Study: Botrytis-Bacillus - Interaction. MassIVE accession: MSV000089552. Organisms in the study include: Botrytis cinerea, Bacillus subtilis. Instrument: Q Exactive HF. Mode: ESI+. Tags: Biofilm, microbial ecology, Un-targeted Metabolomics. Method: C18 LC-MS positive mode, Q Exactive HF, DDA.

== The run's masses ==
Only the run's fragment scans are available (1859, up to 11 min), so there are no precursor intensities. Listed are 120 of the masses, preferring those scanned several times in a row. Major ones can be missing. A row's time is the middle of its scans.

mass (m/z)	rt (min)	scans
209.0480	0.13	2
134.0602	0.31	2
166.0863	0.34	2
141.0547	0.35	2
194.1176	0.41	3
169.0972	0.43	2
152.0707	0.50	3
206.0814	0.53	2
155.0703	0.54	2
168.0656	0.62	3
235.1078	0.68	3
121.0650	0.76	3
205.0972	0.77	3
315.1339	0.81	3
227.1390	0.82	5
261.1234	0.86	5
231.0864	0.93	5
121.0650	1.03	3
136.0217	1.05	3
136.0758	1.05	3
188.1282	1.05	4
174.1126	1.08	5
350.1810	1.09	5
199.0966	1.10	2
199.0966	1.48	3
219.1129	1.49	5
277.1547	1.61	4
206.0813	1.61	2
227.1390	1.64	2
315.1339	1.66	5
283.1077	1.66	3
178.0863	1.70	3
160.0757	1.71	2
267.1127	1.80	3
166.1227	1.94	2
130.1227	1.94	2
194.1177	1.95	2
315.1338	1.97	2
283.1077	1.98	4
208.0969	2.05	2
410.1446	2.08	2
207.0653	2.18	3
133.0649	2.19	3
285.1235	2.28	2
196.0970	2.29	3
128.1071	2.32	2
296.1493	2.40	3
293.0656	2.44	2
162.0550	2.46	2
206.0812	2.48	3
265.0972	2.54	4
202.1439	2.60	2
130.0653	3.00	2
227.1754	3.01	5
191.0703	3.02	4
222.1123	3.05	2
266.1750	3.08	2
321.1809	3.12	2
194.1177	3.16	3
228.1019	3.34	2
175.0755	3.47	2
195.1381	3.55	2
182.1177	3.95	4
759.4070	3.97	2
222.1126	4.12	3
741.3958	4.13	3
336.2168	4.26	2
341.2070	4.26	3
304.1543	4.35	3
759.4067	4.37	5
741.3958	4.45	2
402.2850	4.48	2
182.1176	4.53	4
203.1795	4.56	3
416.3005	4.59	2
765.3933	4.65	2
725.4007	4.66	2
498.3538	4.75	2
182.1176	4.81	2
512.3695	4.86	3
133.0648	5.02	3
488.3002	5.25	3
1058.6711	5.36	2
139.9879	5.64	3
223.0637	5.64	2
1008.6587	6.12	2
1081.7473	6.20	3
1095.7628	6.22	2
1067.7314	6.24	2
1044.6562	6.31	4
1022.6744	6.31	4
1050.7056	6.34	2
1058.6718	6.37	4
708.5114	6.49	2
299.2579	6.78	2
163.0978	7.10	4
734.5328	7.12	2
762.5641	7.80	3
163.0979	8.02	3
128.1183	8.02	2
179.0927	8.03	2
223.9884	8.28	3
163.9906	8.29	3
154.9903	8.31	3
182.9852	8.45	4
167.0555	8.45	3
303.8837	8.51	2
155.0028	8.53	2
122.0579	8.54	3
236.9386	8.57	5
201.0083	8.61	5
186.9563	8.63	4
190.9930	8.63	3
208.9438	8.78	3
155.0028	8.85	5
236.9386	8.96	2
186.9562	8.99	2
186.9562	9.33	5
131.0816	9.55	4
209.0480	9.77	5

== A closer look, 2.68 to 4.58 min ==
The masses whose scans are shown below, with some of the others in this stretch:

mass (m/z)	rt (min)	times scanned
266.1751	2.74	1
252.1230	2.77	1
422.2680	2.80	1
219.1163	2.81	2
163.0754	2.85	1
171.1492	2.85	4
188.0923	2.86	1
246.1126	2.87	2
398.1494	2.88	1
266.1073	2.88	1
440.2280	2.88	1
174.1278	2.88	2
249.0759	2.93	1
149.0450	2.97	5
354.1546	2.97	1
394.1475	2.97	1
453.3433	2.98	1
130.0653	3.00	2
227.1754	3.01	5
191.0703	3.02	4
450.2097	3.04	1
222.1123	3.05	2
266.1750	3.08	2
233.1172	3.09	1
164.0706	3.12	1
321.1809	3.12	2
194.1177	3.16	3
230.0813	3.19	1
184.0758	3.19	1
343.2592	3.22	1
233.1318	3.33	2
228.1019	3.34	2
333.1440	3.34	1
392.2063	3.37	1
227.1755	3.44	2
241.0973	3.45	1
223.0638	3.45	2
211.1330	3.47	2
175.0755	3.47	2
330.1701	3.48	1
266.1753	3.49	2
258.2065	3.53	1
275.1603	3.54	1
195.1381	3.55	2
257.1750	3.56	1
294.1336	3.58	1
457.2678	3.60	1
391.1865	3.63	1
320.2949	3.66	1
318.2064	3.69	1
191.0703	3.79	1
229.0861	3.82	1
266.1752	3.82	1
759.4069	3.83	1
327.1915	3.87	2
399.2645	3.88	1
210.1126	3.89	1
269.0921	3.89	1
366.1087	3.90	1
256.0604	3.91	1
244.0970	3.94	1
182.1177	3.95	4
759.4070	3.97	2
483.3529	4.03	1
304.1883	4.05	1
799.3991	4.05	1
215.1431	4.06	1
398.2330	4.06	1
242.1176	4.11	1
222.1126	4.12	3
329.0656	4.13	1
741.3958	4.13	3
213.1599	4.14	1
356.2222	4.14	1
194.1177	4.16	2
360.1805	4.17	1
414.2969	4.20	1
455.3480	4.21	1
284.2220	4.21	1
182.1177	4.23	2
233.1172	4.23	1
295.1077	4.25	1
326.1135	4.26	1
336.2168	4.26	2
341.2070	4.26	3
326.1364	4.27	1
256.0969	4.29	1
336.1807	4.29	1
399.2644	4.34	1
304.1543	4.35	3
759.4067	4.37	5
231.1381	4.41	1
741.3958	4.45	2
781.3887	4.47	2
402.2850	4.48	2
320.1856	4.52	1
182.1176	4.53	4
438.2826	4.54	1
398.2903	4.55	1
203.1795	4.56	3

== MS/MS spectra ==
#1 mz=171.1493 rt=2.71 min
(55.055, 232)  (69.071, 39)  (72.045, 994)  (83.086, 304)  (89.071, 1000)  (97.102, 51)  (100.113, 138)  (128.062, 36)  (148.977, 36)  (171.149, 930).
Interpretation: C9H19N2O+; most likely C9H18N2O as [M+H]+. No structure assigned.
Peak formulas, by exact mass:
  171.149 precursor
  100.113 C6H14N+ (loss of C3H5NO)
  97.102 C7H13+ (loss of C2H6N2O)
  89.071 C3H9N2O+ (loss of C6H10)
  83.086 C6H11+ (loss of C3H8N2O)
  72.045 C3H6NO+ (loss of C6H13N)
  55.055 C4H7+
Possible structures for C9H18N2O [M+H]+ (probability):
  3-Cyclohexyl-1,1-dimethylurea, CN(C)C(=O)NC1CCCCC1 (27%)
  not listed (73%)

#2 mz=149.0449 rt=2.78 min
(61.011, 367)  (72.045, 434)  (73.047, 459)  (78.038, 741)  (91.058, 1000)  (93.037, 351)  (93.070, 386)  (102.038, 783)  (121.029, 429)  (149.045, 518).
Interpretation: Small ions: 72.045 C3H6NO+. No confident formula. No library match.

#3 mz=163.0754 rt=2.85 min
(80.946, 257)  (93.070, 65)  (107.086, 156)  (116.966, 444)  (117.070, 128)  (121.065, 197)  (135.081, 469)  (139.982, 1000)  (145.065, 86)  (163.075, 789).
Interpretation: The ion is C10H11O2+. A better scan would help confirm this.

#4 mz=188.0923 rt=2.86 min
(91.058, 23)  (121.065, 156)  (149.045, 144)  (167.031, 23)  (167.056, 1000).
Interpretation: Reads as siloxane background ion.

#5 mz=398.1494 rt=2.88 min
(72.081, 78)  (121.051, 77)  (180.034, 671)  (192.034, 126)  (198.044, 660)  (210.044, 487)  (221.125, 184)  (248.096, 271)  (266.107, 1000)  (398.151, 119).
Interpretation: C16H24N5O5S+; most likely C16H23N5O5S as [M+H]+. No structure assigned. Class: Purine nucleosides.
Peak formulas, by exact mass:
  398.151 precursor
  221.125 C7H17N4O4+
  198.044 C6H8N5OS+
  180.034 C6H6N5S+
  72.081 C4H10N+
Possible structures for C16H23N5O5S [M+H]+ (probability):
  2-Methylthioribosyl-trans-zeatin, CSc1nc(NCC=C(C)CO)c2ncn(C3OC(CO)C(O)C3O)c2n1 (8%)
  CC(C)=CCNc1nc(S(C)=O)nc2c1ncn2C1OC(CO)C(O)C1O (in silico) (4%)
  not listed (88%)

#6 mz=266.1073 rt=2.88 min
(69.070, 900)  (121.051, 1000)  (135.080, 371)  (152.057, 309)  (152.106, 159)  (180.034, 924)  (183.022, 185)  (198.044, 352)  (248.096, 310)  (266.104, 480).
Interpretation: The ion is C11H16N5OS+. Class: Imidazopyrimidines.
Peak formulas, by exact mass:
  266.104 precursor
  248.096 C11H14N5S+ (loss of H2O)
  198.044 C6H8N5OS+ (loss of C5H8)
  183.022 C5H5N5OS+•
  180.034 C6H6N5S+ (loss of C5H10O)
  152.106 C9H14NO+
  152.057 C5H6N5O+
  121.051 C5H5N4+
  69.070 C5H9+

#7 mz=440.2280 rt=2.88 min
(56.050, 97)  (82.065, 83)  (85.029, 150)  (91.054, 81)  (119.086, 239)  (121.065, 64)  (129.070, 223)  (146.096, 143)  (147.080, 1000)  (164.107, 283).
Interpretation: Tentative composition C22H34NO8+.
Peak formulas, by exact mass:
  164.107 C10H14NO+
  147.080 C10H11O+
  146.096 C10H12N+
  129.070 C10H9+
  121.065 C8H9O+
  119.086 C9H11+
  91.054 C7H7+
  85.029 C4H5O2+
  82.065 C5H8N+
  56.050 C3H6N+

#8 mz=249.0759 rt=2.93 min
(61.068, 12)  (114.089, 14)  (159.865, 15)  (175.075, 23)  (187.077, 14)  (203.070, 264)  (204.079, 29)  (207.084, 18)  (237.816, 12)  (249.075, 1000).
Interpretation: C13H13O5+; most likely C13H12O5 as [M+H]+. No structure assigned.
Peak formulas, by exact mass:
  249.075 precursor
  204.079 C12H12O3+•
  203.070 C12H11O3+ (loss of CH2O2)
  187.077 C12H11O2+ (loss of CH2O3)
  175.075 C11H11O2+ (loss of C2H2O3)

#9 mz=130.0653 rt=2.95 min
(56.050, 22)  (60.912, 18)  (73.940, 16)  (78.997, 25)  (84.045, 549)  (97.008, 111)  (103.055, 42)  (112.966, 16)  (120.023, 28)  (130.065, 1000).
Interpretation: Tentative composition C9H8N+.

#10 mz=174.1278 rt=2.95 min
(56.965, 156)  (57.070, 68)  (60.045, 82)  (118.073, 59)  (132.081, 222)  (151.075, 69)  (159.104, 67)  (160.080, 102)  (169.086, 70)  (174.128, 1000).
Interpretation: The ion is C12H16N+.

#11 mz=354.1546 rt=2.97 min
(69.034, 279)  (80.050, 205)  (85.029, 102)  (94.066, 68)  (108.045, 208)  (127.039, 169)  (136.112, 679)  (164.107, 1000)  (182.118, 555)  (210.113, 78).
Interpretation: Tentative composition C17H24NO7+.
Peak formulas, by exact mass:
  210.113 C11H16NO3+
  182.118 C10H16NO2+
  164.107 C10H14NO+
  136.112 C9H14N+
  127.039 C6H7O3+
  108.045 C6H6NO+
  94.066 C6H8N+
  85.029 C4H5O2+
  80.050 C5H6N+
  69.034 C4H5O+

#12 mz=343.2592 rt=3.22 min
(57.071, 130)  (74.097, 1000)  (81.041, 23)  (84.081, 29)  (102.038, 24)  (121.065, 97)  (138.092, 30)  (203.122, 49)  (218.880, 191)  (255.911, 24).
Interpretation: The ion is C18H35N2O4+.
Peak formulas, by exact mass:
  121.065 C8H9O+
  74.097 C4H12N+
  57.071 C4H9+

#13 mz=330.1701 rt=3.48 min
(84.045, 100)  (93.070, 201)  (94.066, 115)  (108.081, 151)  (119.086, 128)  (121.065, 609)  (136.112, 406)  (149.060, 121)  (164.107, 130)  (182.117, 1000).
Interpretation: The ion is C19H24NO4+.
Peak formulas, by exact mass:
  182.117 C10H16NO2+
  164.107 C10H14NO+
  149.060 C9H9O2+
  136.112 C9H14N+
  121.065 C8H9O+
  119.086 C9H11+
  108.081 C7H10N+
  94.066 C6H8N+
  93.070 C7H9+
  84.045 C4H6NO+

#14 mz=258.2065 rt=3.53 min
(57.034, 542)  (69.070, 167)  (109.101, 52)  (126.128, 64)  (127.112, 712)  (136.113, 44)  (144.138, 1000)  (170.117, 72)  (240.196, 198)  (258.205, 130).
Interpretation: C14H28NO3+; most likely C14H27NO3 as [M+H]+. No structure assigned.
Peak formulas, by exact mass:
  258.205 precursor
  240.196 C14H26NO2+ (loss of H2O)
  170.117 C9H16NO2+ (loss of C5H12O)
  144.138 C8H18NO+
  136.113 C9H14N+
  127.112 C8H15O+
  126.128 C8H16N+
  109.101 C8H13+
  69.070 C5H9+
  57.034 C3H5O+

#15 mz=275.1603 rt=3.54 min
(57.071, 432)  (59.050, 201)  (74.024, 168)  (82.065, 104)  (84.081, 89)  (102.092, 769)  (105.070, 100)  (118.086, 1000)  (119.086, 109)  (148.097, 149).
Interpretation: The ion is C12H23N2O5+. Class: Carboxylic acids and derivatives.
Peak formulas, by exact mass:
  148.097 C6H14NO3+
  119.086 C9H11+
  118.086 C5H12NO2+
  105.070 C8H9+
  102.092 C5H12NO+
  84.081 C5H10N+
  82.065 C5H8N+
  74.024 C2H4NO2+
  59.050 C3H7O+
  57.071 C4H9+

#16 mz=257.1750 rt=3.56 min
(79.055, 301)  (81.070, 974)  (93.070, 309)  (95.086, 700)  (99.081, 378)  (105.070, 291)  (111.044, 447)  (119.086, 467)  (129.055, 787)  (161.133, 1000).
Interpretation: The ion is C14H25O4+.
Peak formulas, by exact mass:
  161.133 C12H17+
  129.055 C6H9O3+
  119.086 C9H11+
  111.044 C6H7O2+
  105.070 C8H9+
  99.081 C6H11O+
  95.086 C7H11+
  93.070 C7H9+
  81.070 C6H9+
  79.055 C6H7+

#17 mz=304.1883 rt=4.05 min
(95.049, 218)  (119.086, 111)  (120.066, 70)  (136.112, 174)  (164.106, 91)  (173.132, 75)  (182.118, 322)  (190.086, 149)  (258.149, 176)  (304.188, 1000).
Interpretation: The ion is C16H27NNaO3+. This ion alone may not settle the call.
Peak formulas, by exact mass:
  304.188 precursor
  182.118 C10H16NO2+
  173.132 C13H17+
  136.112 C9H14N+
  120.066 C4H10NO3+
  119.086 C9H11+
  95.049 C6H7O+

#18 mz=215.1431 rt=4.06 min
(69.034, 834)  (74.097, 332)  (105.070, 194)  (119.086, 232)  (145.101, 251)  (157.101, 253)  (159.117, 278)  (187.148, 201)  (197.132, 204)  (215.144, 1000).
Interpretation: The ion is C15H19O+.
Peak formulas, by exact mass:
  215.144 precursor
  197.132 C15H17+ (loss of H2O)
  187.148 C14H19+ (loss of CO)
  159.117 C12H15+ (loss of C3H4O)
  157.101 C12H13+ (loss of C3H6O)
  145.101 C11H13+ (loss of C4H6O)
  119.086 C9H11+ (loss of C6H8O)
  105.070 C8H9+
  69.034 C4H5O+

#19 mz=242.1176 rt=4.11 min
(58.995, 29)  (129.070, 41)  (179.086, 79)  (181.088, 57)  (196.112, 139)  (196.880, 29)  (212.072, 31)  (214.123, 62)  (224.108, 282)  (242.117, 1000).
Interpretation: The ion is C15H16NO2+.
Peak formulas, by exact mass:
  242.117 precursor
  224.108 C15H14NO+ (loss of H2O)
  214.123 C14H16NO+ (loss of CO)
  212.072 C13H10NO2+ (loss of C2H6)
  196.112 C14H14N+ (loss of CH2O2)
  181.088 C13H11N+•
  179.086 C14H11+ (loss of CH5NO2)
  129.070 C10H9+
Possible structures for C15H15NO2 [M+H]+ (probability):
  4,4,6,9-Tetramethyl-4H-pyrrolo[3,2,1-ij]quinoline-1,2-dione, CC1=CC(C)(C)N2C(=O)C(=O)c3c(C)ccc1c32 (26%)
  Mefenamic acid, Cc1cccc(Nc2ccccc2C(=O)O)c1C (4%)
  8-(3-methylbut-2-enyl)quinoline-2-carboxylic acid, CC(C)=CCc1cccc2ccc(C(=O)O)nc12 (4%)
  not listed (66%)

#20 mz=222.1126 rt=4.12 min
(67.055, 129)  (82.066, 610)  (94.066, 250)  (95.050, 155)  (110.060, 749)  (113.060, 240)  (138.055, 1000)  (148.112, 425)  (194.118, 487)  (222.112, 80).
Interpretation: C12H16NO3+; most likely C12H15NO3 as [M+H]+. No structure assigned.
Peak formulas, by exact mass:
  222.112 precursor
  194.118 C11H16NO2+ (loss of CO)
  148.112 C10H14N+ (loss of C2H2O3)
  138.055 C7H8NO2+ (loss of C5H8O)
  113.060 C6H9O2+
  110.060 C6H8NO+
  95.050 C6H7O+
  94.066 C6H8N+
  82.066 C5H8N+
  67.055 C5H7+
Possible structures for C12H15NO3 [M+H]+ (probability):
  CCC(C)C1C(=O)OCc2ccc(C=O)n21 (24%)
  Cc1ccc(C=O)n1C1C(=O)OC(C)C1C (in silico) (3%)
  not listed (73%)

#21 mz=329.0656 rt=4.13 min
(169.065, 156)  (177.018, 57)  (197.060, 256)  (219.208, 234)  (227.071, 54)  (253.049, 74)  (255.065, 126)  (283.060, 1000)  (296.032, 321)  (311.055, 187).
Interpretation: C17H13O7+; most likely C17H12O7 as [M+H]+. No structure assigned.
Peak formulas, by exact mass:
  311.055 C17H11O6+ (loss of H2O)
  283.060 C16H11O5+ (loss of CH2O2)
  255.065 C15H11O4+ (loss of C2H2O3)
  227.071 C14H11O3+
  197.060 C13H9O2+
  177.018 C9H5O4+
  169.065 C12H9O+

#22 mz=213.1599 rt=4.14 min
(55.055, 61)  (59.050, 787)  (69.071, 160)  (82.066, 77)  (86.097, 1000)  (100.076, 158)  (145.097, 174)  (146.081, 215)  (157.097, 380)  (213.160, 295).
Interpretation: The ion is C11H21N2O2+.
Peak formulas, by exact mass:
  213.160 precursor
  157.097 C7H13N2O2+ (loss of C4H8)
  145.097 C6H13N2O2+ (loss of C5H8)
  100.076 C5H10NO+
  86.097 C5H12N+
  82.066 C5H8N+
  69.071 C5H9+
  59.050 C3H7O+
  55.055 C4H7+

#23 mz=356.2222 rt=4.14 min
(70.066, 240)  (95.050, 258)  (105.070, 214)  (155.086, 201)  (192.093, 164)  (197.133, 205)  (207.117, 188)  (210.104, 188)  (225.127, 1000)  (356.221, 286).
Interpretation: The ion is C22H30NO3+.
Peak formulas, by exact mass:
  356.221 precursor
  225.127 C16H17O+
  210.104 C15H14O+•
  207.117 C16H15+
  197.133 C15H17+
  192.093 C15H12+•
  155.086 C12H11+
  105.070 C8H9+
  95.050 C6H7O+
  70.066 C4H8N+

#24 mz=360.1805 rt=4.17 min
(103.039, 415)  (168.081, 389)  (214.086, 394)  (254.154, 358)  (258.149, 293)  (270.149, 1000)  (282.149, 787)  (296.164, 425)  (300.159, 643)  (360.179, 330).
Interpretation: C20H26NO5+; most likely C20H25NO5 as [M+H]+. No structure assigned.
Peak formulas, by exact mass:
  360.179 precursor
  300.159 C18H22NO3+ (loss of C2H4O2)
  282.149 C18H20NO2+ (loss of C2H6O3)
  270.149 C17H20NO2+ (loss of C3H6O3)
  258.149 C16H20NO2+
  254.154 C17H20NO+
  214.086 C13H12NO2+
  168.081 C12H10N+
  103.039 C4H7O3+

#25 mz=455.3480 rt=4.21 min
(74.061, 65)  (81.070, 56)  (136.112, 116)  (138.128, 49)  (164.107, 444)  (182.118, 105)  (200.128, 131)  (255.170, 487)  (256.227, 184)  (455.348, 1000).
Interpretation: The ion is C25H47N2O5+.
Peak formulas, by exact mass:
  455.348 precursor
  256.227 C15H30NO2+
  255.170 C13H23N2O3+
  200.128 C10H18NO3+
  182.118 C10H16NO2+
  164.107 C10H14NO+
  138.128 C9H16N+
  136.112 C9H14N+
  81.070 C6H9+
  74.061 C3H8NO+

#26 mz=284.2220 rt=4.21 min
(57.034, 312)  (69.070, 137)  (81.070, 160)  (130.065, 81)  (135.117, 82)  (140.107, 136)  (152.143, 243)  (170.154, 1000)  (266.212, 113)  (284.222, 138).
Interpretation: C16H30NO3+; most likely C16H29NO3 as [M+H]+. No structure assigned.
Peak formulas, by exact mass:
  284.222 precursor
  266.212 C16H28NO2+ (loss of H2O)
  170.154 C10H20NO+
  152.143 C10H18N+
  140.107 C8H14NO+
  135.117 C10H15+
  130.065 C9H8N+
  81.070 C6H9+
  69.070 C5H9+
  57.034 C3H5O+

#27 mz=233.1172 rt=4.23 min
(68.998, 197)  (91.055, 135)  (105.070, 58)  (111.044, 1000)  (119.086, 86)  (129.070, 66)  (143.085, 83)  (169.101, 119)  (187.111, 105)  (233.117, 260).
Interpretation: The ion is C14H17O3+.
Peak formulas, by exact mass:
  233.117 precursor
  187.111 C13H15O+ (loss of CH2O2)
  169.101 C13H13+ (loss of CH2O2 + H2O)
  143.085 C11H11+ (loss of C3H6O3)
  129.070 C10H9+
  119.086 C9H11+
  111.044 C6H7O2+
  105.070 C8H9+
  91.055 C7H7+
  68.998 C3HO2+

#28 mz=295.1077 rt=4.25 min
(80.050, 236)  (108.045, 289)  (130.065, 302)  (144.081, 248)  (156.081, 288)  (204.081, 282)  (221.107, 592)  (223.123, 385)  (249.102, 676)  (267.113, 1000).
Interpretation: C17H15N2O3+; most likely C17H14N2O3 as [M+H]+. No structure assigned.
Peak formulas, by exact mass:
  267.113 C16H15N2O2+ (loss of CO)
  249.102 C16H13N2O+ (loss of CH2O2)
  223.123 C15H15N2+ (loss of C2O3)
  221.107 C15H13N2+ (loss of C2H2O3)
  204.081 C15H10N+ (loss of C2H5NO3)
  156.081 C11H10N+
  144.081 C10H10N+
  130.065 C9H8N+
  108.045 C6H6NO+
  80.050 C5H6N+
Possible structures for C17H14N2O3 [M+H]+ (probability):
  O=Cc1ccc2n1C(Cc1c[nH]c3ccccc13)C(=O)OC2 (9%)
  O=Cc1ccc2n1C(C(=O)O)Cc1c([nH]c3ccccc13)C2 (in silico) (4%)
  not listed (87%)

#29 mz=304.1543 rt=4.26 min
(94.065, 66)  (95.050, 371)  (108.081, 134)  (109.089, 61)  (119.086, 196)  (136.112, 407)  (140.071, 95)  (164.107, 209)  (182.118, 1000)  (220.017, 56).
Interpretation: The ion is C17H22NO4+.
Peak formulas, by exact mass:
  182.118 C10H16NO2+
  164.107 C10H14NO+
  140.071 C7H10NO2+
  136.112 C9H14N+
  119.086 C9H11+
  108.081 C7H10N+
  95.050 C6H7O+
  94.065 C6H8N+

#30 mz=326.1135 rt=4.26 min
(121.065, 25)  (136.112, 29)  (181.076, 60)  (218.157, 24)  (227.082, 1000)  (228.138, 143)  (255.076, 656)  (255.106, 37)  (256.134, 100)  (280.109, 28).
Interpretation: C17H16N3O4+; most likely C17H15N3O4 as [M+H]+. No structure assigned. Class: Harmala alkaloids.
Peak formulas, by exact mass:
  255.076 C14H11N2O3+ (loss of C3H5NO)
  227.082 C13H11N2O2+ (loss of C4H5NO2)
  181.076 C12H9N2+
Possible structures for C17H15N3O4 [M+H]+ (probability):
  CC(=O)c1nc(C(=O)NC(C)C(=O)O)cc2c1[nH]c1ccccc12 (in silico) (21%)
  not listed (79%)

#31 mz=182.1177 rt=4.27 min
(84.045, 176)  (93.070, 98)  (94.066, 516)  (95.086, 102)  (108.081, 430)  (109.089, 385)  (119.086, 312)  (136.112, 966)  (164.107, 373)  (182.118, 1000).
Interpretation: The ion is C10H16NO2+.
Peak formulas, by exact mass:
  182.118 precursor
  164.107 C10H14NO+ (loss of H2O)
  136.112 C9H14N+ (loss of CH2O2)
  119.086 C9H11+ (loss of CH5NO2)
  108.081 C7H10N+ (loss of C3H6O2)
  95.086 C7H11+ (loss of C3H5NO2)
  94.066 C6H8N+ (loss of C4H8O2)
  93.070 C7H9+ (loss of C3H7NO2)
  84.045 C4H6NO+ (loss of C6H10O)

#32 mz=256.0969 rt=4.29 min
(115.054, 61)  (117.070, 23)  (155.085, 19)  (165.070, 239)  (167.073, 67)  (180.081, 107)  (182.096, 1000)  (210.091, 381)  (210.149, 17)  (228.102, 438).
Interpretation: C15H14NO3+; most likely C15H13NO3 as [M+H]+. No structure assigned.
Peak formulas, by exact mass:
  228.102 C14H14NO2+ (loss of CO)
  210.091 C14H12NO+ (loss of CH2O2)
  182.096 C13H12N+ (loss of C2H2O3)
  180.081 C13H10N+ (loss of C2H4O3)
  165.070 C13H9+ (loss of C2H5NO3)
  115.054 C9H7+
Possible structures for C15H13NO3 [M+H]+ (probability):
  O=Cc1ccc2n1C(Cc1ccccc1)C(=O)OC2 (31%)
  not listed (69%)

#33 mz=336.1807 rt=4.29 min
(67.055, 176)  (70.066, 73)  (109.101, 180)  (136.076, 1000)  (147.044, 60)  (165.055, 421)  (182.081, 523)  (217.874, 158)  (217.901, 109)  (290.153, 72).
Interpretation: C18H26NO5+; most likely C18H25NO5 as [M+H]+. No structure assigned. Class: Carboxylic acids and derivatives.
Peak formulas, by exact mass:
  182.081 C9H12NO3+
  165.055 C9H9O3+
  147.044 C9H7O2+
  136.076 C8H10NO+
  109.101 C8H13+
  70.066 C4H8N+
  67.055 C5H7+
Possible structures for C18H25NO5 [M+H]+ (probability):
  3-(4-hydroxyphenyl)-2-(3-oxononanoylamino)propanoic acid, CCCCCCC(=O)CC(=O)NC(Cc1ccc(O)cc1)C(=O)O (19%)
  CC(=O)CCCCCCC(=O)NC(Cc1ccc(O)cc1)C(=O)O (in silico) (9%)
  not listed (72%)

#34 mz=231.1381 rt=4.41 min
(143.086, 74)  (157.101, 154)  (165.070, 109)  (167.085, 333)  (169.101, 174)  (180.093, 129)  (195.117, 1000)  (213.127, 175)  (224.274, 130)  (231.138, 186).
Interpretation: The ion is C15H19O2+.
Peak formulas, by exact mass:
  231.138 precursor
  213.127 C15H17O+ (loss of H2O)
  195.117 C15H15+ (loss of 2 H2O)
  180.093 C14H12+•
  169.101 C13H13+ (loss of C2H6O2)
  167.085 C13H11+
  165.070 C13H9+
  157.101 C12H13+ (loss of C3H6O2)
  143.086 C11H11+ (loss of C4H8O2)

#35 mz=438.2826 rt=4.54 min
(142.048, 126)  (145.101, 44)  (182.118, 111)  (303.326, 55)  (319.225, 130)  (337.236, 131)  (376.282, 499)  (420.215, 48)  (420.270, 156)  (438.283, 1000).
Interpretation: C22H41NNaO6+; most likely C22H41NO6 as [M+Na]+. No structure assigned.
Peak formulas, by exact mass:
  438.283 precursor
  376.282 C21H39NNaO3+ (loss of CH2O3)
  337.236 C18H34NaO4+
  319.225 C18H32NaO3+
  182.118 C10H16NO2+
  145.101 C11H13+
  142.048 C4H9NNaO3+
Possible structures for C22H41NO6 [M+Na]+ (probability):
  CC(O)C(NC(=O)CCCCCCCC1OC1CCCCCCCCO)C(=O)O (in silico) (7%)
  CC(O)C(NC(=O)CCCCCCCCCCCCCCCCC(=O)O)C(=O)O (in silico) (6%)
  not listed (87%)

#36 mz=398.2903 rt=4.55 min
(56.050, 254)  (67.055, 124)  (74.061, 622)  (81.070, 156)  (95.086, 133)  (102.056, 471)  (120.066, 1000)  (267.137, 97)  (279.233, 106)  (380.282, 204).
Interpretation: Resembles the [M+H]+ spectrum of FA 16:1 amide of homoserine (m/z 356.2795); the precursor differs by +C2H2O. So [M+H]+ of C22H39NO5. The link is tentative.
Peak formulas, by exact mass:
  380.282 C22H38NO4+ (loss of H2O)
  279.233 C18H31O2+
  120.066 C4H10NO3+
  102.056 C4H8NO2+
  95.086 C7H11+
  81.070 C6H9+
  74.061 C3H8NO+
  67.055 C5H7+
  56.050 C3H6N+

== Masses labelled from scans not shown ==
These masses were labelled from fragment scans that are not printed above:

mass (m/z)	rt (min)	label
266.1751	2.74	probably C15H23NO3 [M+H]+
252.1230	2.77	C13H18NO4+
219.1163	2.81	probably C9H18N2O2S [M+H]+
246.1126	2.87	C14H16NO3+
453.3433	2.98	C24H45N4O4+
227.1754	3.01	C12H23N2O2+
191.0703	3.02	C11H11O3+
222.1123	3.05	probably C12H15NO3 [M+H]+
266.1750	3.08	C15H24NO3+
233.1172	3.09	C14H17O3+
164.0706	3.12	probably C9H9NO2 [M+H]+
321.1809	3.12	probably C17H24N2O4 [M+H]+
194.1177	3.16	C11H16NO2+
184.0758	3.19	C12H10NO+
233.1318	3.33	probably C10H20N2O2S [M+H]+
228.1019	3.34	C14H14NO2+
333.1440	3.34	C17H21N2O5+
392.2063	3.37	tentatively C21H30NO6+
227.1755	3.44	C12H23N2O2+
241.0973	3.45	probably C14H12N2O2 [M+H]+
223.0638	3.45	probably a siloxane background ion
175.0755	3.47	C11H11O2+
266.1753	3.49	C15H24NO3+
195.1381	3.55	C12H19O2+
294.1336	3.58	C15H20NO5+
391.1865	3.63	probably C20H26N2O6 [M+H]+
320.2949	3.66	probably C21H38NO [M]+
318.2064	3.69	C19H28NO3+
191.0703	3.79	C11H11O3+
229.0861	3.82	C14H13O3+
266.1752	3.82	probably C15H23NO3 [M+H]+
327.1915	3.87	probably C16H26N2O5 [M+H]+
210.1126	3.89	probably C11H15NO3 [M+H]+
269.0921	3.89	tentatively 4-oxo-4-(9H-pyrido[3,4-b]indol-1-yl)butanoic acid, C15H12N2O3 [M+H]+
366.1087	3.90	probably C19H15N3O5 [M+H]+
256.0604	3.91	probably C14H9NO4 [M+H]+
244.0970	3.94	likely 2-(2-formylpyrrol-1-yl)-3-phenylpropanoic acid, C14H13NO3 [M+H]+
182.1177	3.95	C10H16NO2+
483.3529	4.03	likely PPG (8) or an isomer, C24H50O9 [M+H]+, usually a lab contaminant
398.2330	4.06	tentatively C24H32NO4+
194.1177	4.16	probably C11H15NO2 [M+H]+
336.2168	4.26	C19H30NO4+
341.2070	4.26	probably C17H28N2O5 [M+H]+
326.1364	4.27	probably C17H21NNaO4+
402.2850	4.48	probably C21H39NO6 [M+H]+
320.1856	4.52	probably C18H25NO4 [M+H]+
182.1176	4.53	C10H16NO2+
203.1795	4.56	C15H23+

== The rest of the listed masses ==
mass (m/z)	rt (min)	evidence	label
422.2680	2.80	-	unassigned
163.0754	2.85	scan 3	probably C10H11O2+
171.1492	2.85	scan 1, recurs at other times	probably C9H18N2O [M+H]+ (perhaps background, or a peak's tail)
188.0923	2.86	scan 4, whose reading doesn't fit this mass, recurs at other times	unassigned (perhaps background, or a peak's tail)
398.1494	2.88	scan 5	probably C16H23N5O5S [M+H]+
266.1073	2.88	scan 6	C11H16N5OS+
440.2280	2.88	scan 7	tentatively C22H34NO8+
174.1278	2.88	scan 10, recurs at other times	probably C12H16N+ (perhaps background, or a peak's tail)
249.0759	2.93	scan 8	probably C13H12O5 [M+H]+
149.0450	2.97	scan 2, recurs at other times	unassigned (perhaps background, or a peak's tail)
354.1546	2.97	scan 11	tentatively C17H24NO7+
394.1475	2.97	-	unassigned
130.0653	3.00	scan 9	tentatively C9H8N+
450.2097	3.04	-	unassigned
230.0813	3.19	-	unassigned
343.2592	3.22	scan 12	C18H35N2O4+
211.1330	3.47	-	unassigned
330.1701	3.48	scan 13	C19H24NO4+
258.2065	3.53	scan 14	probably C14H27NO3 [M+H]+
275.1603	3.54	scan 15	C12H23N2O5+
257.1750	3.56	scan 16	C14H25O4+
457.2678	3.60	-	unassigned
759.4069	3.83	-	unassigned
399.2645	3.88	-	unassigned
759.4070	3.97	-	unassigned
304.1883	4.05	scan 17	probably C16H27NNaO3+
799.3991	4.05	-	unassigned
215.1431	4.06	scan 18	C15H19O+
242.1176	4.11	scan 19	C15H16NO2+
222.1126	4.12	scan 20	probably C12H15NO3 [M+H]+
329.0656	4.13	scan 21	probably C17H12O7 [M+H]+
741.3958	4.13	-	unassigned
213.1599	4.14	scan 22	C11H21N2O2+
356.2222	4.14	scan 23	C22H30NO3+
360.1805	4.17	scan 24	probably C20H25NO5 [M+H]+
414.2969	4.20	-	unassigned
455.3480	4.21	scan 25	C25H47N2O5+
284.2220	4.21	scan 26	probably C16H29NO3 [M+H]+
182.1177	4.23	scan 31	C10H16NO2+
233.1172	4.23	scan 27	C14H17O3+
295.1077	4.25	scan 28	probably C17H14N2O3 [M+H]+
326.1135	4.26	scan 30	probably C17H15N3O4 [M+H]+
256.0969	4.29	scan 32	probably C15H13NO3 [M+H]+
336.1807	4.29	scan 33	probably C18H25NO5 [M+H]+
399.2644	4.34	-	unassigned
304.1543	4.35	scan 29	C17H22NO4+
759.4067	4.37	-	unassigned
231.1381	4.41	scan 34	C15H19O2+
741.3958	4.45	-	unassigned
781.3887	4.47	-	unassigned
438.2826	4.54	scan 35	probably C22H41NO6 [M+Na]+
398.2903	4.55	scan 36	probably C22H39NO5 [M+H]+